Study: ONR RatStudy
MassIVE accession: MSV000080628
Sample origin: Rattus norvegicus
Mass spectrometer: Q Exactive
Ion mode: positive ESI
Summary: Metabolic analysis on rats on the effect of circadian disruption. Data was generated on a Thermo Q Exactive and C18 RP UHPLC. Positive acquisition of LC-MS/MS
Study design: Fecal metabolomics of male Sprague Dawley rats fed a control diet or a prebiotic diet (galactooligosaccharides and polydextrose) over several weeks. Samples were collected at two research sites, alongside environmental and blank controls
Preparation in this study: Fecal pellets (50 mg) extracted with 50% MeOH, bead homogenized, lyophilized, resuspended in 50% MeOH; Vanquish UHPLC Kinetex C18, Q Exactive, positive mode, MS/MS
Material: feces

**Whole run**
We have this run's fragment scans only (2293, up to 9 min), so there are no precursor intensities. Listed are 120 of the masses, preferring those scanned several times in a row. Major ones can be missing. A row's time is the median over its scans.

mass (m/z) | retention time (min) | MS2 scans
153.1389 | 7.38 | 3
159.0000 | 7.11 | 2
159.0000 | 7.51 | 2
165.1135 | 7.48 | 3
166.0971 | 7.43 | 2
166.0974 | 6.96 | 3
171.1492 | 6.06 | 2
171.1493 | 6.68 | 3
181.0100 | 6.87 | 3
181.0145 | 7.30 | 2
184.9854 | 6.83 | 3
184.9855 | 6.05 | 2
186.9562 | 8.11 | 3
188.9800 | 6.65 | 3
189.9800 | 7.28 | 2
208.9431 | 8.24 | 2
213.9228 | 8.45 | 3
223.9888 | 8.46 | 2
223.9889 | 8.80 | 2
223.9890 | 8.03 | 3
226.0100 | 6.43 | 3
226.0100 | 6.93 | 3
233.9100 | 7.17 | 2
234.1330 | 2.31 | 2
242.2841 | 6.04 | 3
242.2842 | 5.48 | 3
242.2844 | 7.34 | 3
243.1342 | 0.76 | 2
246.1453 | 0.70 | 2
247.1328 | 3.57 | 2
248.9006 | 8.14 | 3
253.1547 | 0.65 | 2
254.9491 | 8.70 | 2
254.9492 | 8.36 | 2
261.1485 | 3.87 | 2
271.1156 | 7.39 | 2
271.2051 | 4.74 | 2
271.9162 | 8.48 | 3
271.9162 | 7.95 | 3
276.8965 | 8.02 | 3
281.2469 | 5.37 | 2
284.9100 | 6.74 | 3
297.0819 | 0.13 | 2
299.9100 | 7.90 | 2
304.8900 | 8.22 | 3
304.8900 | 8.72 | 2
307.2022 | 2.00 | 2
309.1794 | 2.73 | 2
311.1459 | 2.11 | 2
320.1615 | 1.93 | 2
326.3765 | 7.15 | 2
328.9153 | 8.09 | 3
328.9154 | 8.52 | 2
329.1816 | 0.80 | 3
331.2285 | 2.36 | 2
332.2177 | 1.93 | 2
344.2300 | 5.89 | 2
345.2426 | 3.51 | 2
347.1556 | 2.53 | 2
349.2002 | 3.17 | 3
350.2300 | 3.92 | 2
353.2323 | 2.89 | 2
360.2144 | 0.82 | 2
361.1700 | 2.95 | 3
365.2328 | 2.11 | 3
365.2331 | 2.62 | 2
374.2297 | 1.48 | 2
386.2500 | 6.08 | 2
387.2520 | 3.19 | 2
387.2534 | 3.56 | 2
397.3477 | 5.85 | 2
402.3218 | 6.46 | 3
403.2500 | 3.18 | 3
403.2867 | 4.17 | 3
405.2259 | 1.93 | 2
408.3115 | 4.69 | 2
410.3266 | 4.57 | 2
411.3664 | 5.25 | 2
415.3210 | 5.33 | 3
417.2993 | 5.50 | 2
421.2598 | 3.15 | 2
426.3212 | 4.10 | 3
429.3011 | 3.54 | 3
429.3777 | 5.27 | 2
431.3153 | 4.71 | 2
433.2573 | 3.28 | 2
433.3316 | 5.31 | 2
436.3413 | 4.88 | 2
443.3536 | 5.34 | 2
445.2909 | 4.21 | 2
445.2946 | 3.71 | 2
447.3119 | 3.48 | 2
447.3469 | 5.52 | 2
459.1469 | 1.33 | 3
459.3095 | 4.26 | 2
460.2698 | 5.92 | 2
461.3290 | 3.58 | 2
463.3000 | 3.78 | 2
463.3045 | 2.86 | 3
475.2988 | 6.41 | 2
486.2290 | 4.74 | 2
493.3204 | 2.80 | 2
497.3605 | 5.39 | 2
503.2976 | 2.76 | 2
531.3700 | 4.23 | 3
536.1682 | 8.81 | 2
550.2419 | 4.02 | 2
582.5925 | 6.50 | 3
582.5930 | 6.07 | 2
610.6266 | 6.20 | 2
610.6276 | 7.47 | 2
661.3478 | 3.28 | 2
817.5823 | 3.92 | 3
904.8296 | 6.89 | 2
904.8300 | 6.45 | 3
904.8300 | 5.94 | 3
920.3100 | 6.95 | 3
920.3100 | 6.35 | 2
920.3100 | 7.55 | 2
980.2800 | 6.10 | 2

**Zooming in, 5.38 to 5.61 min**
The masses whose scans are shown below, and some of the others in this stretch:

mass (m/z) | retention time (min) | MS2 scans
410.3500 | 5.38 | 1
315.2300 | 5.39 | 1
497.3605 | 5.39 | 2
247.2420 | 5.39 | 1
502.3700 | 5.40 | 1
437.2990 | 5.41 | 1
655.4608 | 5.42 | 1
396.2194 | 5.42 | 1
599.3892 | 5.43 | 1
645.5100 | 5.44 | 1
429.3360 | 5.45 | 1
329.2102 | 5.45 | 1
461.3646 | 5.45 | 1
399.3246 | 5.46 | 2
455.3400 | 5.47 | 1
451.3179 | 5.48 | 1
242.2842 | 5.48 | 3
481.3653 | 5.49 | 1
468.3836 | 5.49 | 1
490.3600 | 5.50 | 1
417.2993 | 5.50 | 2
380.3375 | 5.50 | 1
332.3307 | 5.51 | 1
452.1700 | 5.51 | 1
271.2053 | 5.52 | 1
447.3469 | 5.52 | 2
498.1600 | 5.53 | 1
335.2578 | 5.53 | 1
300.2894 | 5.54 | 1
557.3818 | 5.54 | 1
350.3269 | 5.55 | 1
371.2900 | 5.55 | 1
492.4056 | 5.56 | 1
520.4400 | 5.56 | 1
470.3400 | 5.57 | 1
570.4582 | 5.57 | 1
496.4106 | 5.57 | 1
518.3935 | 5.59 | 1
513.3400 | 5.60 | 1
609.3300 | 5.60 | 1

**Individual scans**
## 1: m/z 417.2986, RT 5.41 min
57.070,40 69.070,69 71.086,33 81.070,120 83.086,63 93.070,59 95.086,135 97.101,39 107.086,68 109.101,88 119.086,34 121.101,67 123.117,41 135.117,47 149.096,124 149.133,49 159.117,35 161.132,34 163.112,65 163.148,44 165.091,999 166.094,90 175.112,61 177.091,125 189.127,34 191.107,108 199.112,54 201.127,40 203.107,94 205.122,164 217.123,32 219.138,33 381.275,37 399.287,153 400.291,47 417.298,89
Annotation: Ion C26H41O4+, likely [M+H]+ of C26H40O4; structure open. Confidence 0.85. Class: Prenol lipids.
Candidates for C26H40O4 [M+H]+, with the chance of each: CC(=CCCCCC(C)C(=O)O)CCCC1(C)CCc2c(C)c(O)c(C)c(C)c2O1 0.08; CC(=CCCC(C)CCCC1(C)CCc2c(C)c(O)c(C)c(C)c2O1)CCC(=O)O (in silico) 0.05; not listed 0.87
Peaks: 417.298 = precursor; 399.287 = C26H39O3+ (H2O lost); 205.122 = C13H17O2+; 203.107 = C13H15O2+; 201.127 = C14H17O+; 199.112 = C14H15O+; 191.107 = C12H15O2+; 177.091 = C11H13O2+; 175.112 = C12H15O+; 165.091 = C10H13O2+; 163.148 = C12H19+; 163.112 = C11H15O+; 149.133 = C11H17+; 149.096 = C10H13O+; 135.117 = C10H15+; 123.117 = C9H15+; 109.101 = C8H13+; 107.086 = C8H11+; 95.086 = C7H11+; 93.070 = C7H9+; 83.086 = C6H11+; 81.070 = C6H9+; 69.070 = C5H9+

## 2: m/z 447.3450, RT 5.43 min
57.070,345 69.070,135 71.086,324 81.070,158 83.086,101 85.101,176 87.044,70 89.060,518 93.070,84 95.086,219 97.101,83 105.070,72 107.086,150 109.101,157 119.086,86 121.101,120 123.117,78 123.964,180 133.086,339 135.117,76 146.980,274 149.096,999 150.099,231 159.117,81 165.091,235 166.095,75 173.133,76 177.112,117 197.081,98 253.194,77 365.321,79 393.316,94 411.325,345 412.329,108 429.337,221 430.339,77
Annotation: Ion formula probably C28H47O4+. This scan alone may not settle the call. Confidence 0.86.
Candidates for C28H46O4 [M+H]+, with the chance of each: CC1=C(C)C(=O)C(CCC(C)CCCC(C)CCCC(C)CCCC(C)C(=O)O)=CC1=O 0.07; 13'-Carboxy-gamma-tocopherol, Cc1c(O)cc2c(c1C)OC(C)(CCCC(C)CCCC(C)CCCC(C)C(=O)O)CC2 0.05; not listed 0.88
Peaks: 429.337 = C28H45O3+ (H2O lost); 411.325 = C28H43O2+ (2 H2O lost); 393.316 = C28H41O+ (3 H2O lost); 365.321 = C27H41+; 197.081 = C10H13O4+; 173.133 = C13H17+; 165.091 = C10H13O2+; 159.117 = C12H15+; 149.096 = C10H13O+; 135.117 = C10H15+; 123.117 = C9H15+; 119.086 = C9H11+; 109.101 = C8H13+; 107.086 = C8H11+; 105.070 = C8H9+; 97.101 = C7H13+; 95.086 = C7H11+; 93.070 = C7H9+; 87.044 = C4H7O2+; 85.101 = C6H13+; 83.086 = C6H11+; 81.070 = C6H9+; 71.086 = C5H11+; 69.070 = C5H9+; 57.070 = C4H9+

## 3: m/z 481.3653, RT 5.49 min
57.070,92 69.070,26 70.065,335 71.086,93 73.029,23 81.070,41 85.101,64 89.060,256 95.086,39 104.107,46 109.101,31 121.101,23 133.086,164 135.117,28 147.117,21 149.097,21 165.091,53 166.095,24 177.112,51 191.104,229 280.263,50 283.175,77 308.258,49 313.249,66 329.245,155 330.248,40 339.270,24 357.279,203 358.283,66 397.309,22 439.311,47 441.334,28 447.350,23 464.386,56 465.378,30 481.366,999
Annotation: Fragments with one fitting formula: 147.117 C11H15+, 135.117 C10H15+, 109.101 C8H13+, 104.107 C5H14NO+, 95.086 C7H11+, 89.060 C4H9O2+, 85.101 C6H13+, 81.070 C6H9+, 73.029 C3H5O2+, 71.086 C5H11+, 70.065 C4H8N+, 69.070 C5H9+, 57.070 C4H9+. Often a marker: 89.060 (polyethylene glycol unit), 70.065 (proline immonium); isomers are possible.

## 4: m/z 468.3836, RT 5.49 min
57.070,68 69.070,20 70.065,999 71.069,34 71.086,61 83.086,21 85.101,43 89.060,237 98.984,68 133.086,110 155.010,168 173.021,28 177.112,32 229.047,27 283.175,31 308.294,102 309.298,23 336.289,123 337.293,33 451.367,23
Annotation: Fragments with one fitting formula: 89.060 C4H9O2+, 71.086 C5H11+, 70.065 C4H8N+, 57.070 C4H9+. Often a marker: 89.060 (polyethylene glycol unit), 70.065 (proline immonium); isomers are possible.

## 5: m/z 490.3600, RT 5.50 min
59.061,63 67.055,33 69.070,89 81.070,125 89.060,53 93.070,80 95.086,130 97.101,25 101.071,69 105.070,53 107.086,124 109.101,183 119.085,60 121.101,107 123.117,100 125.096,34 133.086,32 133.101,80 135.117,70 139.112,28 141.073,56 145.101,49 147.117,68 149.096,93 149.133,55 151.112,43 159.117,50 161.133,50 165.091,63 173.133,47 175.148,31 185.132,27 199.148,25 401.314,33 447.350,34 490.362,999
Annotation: Fragments with one fitting formula: 173.133 C13H17+, 161.133 C12H17+, 159.117 C12H15+, 149.133 C11H17+, 147.117 C11H15+, 145.101 C11H13+, 135.117 C10H15+, 133.101 C10H13+, 123.117 C9H15+, 119.085 C9H11+, 109.101 C8H13+, 107.086 C8H11+, 105.070 C8H9+, 101.071 C4H9N2O+, 97.101 C7H13+, 95.086 C7H11+, 93.070 C7H9+, 89.060 C4H9O2+, 81.070 C6H9+, 69.070 C5H9+, 67.055 C5H7+, 59.061 C2H7N2+. Often a marker: 89.060 (polyethylene glycol unit); isomers are possible.

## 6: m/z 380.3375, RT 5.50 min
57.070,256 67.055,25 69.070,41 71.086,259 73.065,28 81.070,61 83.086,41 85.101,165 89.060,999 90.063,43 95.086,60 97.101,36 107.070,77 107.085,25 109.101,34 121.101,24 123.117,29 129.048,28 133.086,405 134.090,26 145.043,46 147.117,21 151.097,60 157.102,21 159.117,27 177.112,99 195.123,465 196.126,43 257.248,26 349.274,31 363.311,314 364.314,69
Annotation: Likely 3,6,9,12-Tetraoxatetracosan-1-ol, CCCCCCCCCCCCOCCOCCOCCOCCO or a close isomer (C20H42O5, [M+NH4]+). Confidence 0.79. Class: Organooxygen compounds.
Peaks: 363.311 = C20H43O5+ (NH3 lost); 195.123 = C8H19O5+; 151.097 = C6H15O4+; 107.070 = C4H11O3+; 95.086 = C7H11+; 85.101 = C6H13+; 83.086 = C6H11+; 81.070 = C6H9+; 71.086 = C5H11+; 69.070 = C5H9+; 57.070 = C4H9+

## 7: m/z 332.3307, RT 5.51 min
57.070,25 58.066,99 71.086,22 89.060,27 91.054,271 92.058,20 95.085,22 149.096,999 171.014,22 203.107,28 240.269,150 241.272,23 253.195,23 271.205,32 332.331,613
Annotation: Likely Benzyl-dimethyl-tetradecylammonium, CCCCCCCCCCCCCC[N+](C)(C)Cc1ccccc1 or a close isomer (C23H42N, [M]+).

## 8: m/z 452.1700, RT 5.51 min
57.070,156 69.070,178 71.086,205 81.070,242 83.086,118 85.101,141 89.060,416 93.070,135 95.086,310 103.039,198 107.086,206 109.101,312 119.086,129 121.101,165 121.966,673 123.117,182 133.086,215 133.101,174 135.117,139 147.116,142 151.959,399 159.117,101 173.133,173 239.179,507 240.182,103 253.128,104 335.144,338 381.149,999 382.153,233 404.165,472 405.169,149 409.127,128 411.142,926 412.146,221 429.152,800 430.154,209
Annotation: Fragments with one fitting formula: 173.133 C13H17+, 159.117 C12H15+, 147.116 C11H15+, 135.117 C10H15+, 133.101 C10H13+, 123.117 C9H15+, 119.086 C9H11+, 109.101 C8H13+, 107.086 C8H11+, 103.039 C4H7O3+, 95.086 C7H11+, 93.070 C7H9+, 89.060 C4H9O2+, 85.101 C6H13+, 83.086 C6H11+, 81.070 C6H9+, 71.086 C5H11+, 69.070 C5H9+, 57.070 C4H9+. Often a marker: 89.060 (polyethylene glycol unit); isomers are possible.

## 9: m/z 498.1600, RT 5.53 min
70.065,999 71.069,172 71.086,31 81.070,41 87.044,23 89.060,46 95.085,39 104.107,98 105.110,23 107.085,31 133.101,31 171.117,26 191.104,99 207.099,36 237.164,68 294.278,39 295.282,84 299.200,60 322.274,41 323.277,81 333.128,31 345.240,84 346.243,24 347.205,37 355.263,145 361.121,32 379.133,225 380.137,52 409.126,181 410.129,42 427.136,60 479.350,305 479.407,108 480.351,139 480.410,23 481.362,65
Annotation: Fragments with one fitting formula: 104.107 C5H14NO+, 70.065 C4H8N+. Often a marker: 70.065 (proline immonium); isomers are possible.

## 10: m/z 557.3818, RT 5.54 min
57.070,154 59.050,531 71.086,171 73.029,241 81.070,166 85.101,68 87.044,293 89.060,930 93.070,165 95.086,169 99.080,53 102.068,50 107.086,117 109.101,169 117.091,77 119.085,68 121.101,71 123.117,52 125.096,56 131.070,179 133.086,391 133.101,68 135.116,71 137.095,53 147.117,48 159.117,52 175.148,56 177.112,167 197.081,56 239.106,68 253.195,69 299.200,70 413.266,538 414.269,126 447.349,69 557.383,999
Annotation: Ion C32H54NaO6+, likely [M+Na]+ of C32H54O6; structure open. Confidence 0.90.
Candidates for C32H54O6 [M+Na]+, with the chance of each: CCCCCCCC(=O)OC1CCC2(C)C(C1)CC(O)C1C2CC(O)C2(C)C(C(C)CCC(=O)O)CCC12 0.48; CCCCCCOC(=O)CCCC(C)(C)c1cc(O)c(C(C)(C)CCCC(=O)OCCCCCC)cc1O 0.09; not listed 0.43
Peaks: 557.383 = precursor; 447.349 = C28H47O4+; 413.266 = C24H38NaO4+; 197.081 = C10H13O4+; 175.148 = C13H19+; 159.117 = C12H15+; 147.117 = C11H15+; 137.095 = C9H13O+; 135.116 = C10H15+; 133.101 = C10H13+; 131.070 = C6H11O3+; 125.096 = C8H13O+; 123.117 = C9H15+; 119.085 = C9H11+; 117.091 = C6H13O2+; 109.101 = C8H13+; 107.086 = C8H11+; 99.080 = C6H11O+; 95.086 = C7H11+; 93.070 = C7H9+; 87.044 = C4H7O2+; 85.101 = C6H13+; 81.070 = C6H9+; 73.029 = C3H5O2+; 71.086 = C5H11+; 59.050 = C3H7O+; 57.070 = C4H9+

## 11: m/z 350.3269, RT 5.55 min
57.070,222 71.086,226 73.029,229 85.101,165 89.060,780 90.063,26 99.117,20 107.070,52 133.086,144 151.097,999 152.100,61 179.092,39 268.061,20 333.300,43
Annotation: [M+NH4]+ of C19H40O4; a weak lead is 2-[2-(2-tridecoxyethoxy)ethoxy]ethanol, CCCCCCCCCCCCCOCCOCCOCCO or something close to it. Confidence 0.58. Class: Organooxygen compounds.
Peaks: 333.300 = C19H41O4+ (NH3 lost); 151.097 = C6H15O4+; 107.070 = C4H11O3+; 85.101 = C6H13+; 73.029 = C3H5O2+; 71.086 = C5H11+; 57.070 = C4H9+

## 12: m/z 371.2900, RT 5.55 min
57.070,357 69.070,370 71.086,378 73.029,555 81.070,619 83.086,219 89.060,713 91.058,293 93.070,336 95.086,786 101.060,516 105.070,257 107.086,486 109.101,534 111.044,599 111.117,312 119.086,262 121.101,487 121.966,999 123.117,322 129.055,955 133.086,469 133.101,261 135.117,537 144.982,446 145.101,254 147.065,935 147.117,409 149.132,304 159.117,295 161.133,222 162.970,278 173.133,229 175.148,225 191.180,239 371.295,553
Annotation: Fragments with one fitting formula: 161.133 C12H17+, 159.117 C12H15+, 149.132 C11H17+, 147.117 C11H15+, 145.101 C11H13+, 135.117 C10H15+, 133.101 C10H13+, 123.117 C9H15+, 119.086 C9H11+, 111.117 C8H15+, 109.101 C8H13+, 107.086 C8H11+, 105.070 C8H9+, 95.086 C7H11+, 93.070 C7H9+, 89.060 C4H9O2+, 83.086 C6H11+, 81.070 C6H9+, 73.029 C3H5O2+, 71.086 C5H11+, 69.070 C5H9+, 57.070 C4H9+. Often a marker: 89.060 (polyethylene glycol unit); isomers are possible.

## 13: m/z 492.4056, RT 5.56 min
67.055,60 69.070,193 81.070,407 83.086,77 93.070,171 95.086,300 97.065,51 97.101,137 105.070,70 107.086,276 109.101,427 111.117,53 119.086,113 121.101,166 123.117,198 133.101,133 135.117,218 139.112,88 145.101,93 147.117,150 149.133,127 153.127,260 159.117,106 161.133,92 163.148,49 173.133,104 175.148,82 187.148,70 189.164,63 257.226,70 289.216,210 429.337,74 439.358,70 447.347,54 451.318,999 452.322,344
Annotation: Ion C30H54NO4+, likely [M+NH4]+ of C30H50O4; structure open. Confidence 0.77.
Peaks: 447.347 = C28H47O4+ (C2H7N lost); 439.358 = C30H47O2+ (2 H2O + NH3 lost); 429.337 = C28H45O3+; 289.216 = C19H29O2+; 257.226 = C19H29+; 189.164 = C14H21+; 187.148 = C14H19+; 175.148 = C13H19+; 173.133 = C13H17+; 163.148 = C12H19+; 161.133 = C12H17+; 159.117 = C12H15+; 153.127 = C10H17O+; 149.133 = C11H17+; 147.117 = C11H15+; 145.101 = C11H13+; 139.112 = C9H15O+; 135.117 = C10H15+; 133.101 = C10H13+; 123.117 = C9H15+; 119.086 = C9H11+; 111.117 = C8H15+; 109.101 = C8H13+; 107.086 = C8H11+; 105.070 = C8H9+; 97.101 = C7H13+; 97.065 = C6H9O+; 95.086 = C7H11+; 93.070 = C7H9+; 83.086 = C6H11+; 81.070 = C6H9+; 69.070 = C5H9+; 67.055 = C5H7+

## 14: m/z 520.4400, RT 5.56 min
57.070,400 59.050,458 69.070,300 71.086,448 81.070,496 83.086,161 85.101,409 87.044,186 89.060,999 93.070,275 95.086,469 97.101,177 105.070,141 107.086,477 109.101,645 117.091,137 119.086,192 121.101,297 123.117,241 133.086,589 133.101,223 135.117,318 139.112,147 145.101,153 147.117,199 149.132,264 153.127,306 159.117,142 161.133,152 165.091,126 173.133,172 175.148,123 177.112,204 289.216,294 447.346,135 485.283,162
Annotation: Ion formula probably C32H58NO4+. This scan alone may not settle the call. Confidence 0.55.
Peaks: 447.346 = C28H47O4+ (C4H11N lost); 289.216 = C19H29O2+; 175.148 = C13H19+; 173.133 = C13H17+; 165.091 = C10H13O2+; 161.133 = C12H17+; 159.117 = C12H15+; 153.127 = C10H17O+; 149.132 = C11H17+; 147.117 = C11H15+; 145.101 = C11H13+; 139.112 = C9H15O+; 135.117 = C10H15+; 133.101 = C10H13+; 123.117 = C9H15+; 119.086 = C9H11+; 117.091 = C6H13O2+; 109.101 = C8H13+; 107.086 = C8H11+; 105.070 = C8H9+; 97.101 = C7H13+; 95.086 = C7H11+; 93.070 = C7H9+; 87.044 = C4H7O2+; 85.101 = C6H13+; 83.086 = C6H11+; 81.070 = C6H9+; 71.086 = C5H11+; 69.070 = C5H9+; 59.050 = C3H7O+; 57.070 = C4H9+

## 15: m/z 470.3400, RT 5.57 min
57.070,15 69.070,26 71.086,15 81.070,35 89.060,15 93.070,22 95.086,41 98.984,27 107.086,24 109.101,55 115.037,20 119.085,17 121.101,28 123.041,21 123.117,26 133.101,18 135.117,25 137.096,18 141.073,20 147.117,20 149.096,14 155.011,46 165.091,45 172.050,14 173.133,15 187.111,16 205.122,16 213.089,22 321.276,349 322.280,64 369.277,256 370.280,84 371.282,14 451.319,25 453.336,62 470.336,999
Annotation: Fragments with one fitting formula: 147.117 C11H15+, 135.117 C10H15+, 133.101 C10H13+, 123.117 C9H15+, 109.101 C8H13+, 107.086 C8H11+, 95.086 C7H11+, 93.070 C7H9+, 81.070 C6H9+, 69.070 C5H9+.

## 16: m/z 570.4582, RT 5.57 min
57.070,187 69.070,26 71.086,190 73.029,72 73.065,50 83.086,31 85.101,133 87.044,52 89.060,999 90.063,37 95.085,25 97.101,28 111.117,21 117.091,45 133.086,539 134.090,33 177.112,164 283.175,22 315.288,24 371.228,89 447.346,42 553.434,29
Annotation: [M+NH4]+ of C29H60O9; a weak lead is CCCCCCCCCCCCCOCCOCCOCCOCCOCCOCCOCCOCCO or something close to it. Confidence 0.53. Class: Organooxygen compounds.
Peaks: 371.228 = C16H35O9+; 177.112 = C8H17O4+; 133.086 = C6H13O3+; 117.091 = C6H13O2+; 89.060 = C4H9O2+; 87.044 = C4H7O2+; 85.101 = C6H13+; 73.065 = C4H9O+; 73.029 = C3H5O2+; 71.086 = C5H11+; 57.070 = C4H9+

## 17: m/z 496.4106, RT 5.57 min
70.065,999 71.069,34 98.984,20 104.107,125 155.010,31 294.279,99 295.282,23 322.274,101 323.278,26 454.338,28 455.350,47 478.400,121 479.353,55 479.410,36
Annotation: Ion formula probably C28H54N3O4+. Confidence 0.76.
Peaks: 478.400 = C28H52N3O3+ (H2O lost); 322.274 = C20H36NO2+; 294.279 = C19H36NO+; 104.107 = C5H14NO+; 70.065 = C4H8N+

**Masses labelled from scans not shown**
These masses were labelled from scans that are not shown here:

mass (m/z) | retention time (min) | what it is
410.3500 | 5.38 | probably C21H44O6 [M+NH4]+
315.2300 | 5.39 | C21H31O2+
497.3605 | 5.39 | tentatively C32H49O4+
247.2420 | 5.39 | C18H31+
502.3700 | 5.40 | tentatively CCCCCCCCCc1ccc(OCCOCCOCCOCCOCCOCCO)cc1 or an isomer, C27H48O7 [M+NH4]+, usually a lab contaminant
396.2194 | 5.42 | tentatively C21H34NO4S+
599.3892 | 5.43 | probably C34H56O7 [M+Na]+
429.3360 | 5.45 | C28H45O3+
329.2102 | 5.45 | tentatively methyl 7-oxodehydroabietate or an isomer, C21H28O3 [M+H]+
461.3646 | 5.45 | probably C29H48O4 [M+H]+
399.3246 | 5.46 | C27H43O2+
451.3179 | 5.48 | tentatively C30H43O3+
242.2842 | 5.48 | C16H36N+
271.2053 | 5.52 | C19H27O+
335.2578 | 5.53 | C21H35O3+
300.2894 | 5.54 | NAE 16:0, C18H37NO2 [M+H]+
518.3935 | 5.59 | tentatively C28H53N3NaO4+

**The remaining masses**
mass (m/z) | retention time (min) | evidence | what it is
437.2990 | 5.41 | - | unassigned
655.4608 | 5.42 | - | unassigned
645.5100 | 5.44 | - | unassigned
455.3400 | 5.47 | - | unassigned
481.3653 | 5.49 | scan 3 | unassigned
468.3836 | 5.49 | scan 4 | unassigned
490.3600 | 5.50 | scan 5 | unassigned
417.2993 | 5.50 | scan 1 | probably C26H40O4 [M+H]+
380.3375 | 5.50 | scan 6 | likely 3,6,9,12-Tetraoxatetracosan-1-ol or an isomer, C20H42O5 [M+NH4]+, usually a lab contaminant
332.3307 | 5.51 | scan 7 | likely Benzyl-dimethyl-tetradecylammonium or an isomer, C23H42N [M]+, usually a lab contaminant
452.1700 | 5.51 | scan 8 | unassigned
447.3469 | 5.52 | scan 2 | tentatively C28H47O4+
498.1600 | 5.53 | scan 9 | unassigned
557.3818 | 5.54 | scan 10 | probably C32H54O6 [M+Na]+
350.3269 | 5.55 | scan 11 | tentatively 2-[2-(2-tridecoxyethoxy)ethoxy]ethanol or an isomer, C19H40O4 [M+NH4]+, usually a lab contaminant
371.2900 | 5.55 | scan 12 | unassigned
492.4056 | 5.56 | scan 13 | probably C30H50O4 [M+NH4]+
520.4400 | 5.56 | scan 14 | tentatively C32H58NO4+
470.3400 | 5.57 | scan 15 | unassigned
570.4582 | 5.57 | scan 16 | tentatively CCCCCCCCCCCCCOCCOCCOCCOCCOCCOCCOCCOCCO or an isomer, C29H60O9 [M+NH4]+, usually a lab contaminant
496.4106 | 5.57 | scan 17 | tentatively C28H54N3O4+
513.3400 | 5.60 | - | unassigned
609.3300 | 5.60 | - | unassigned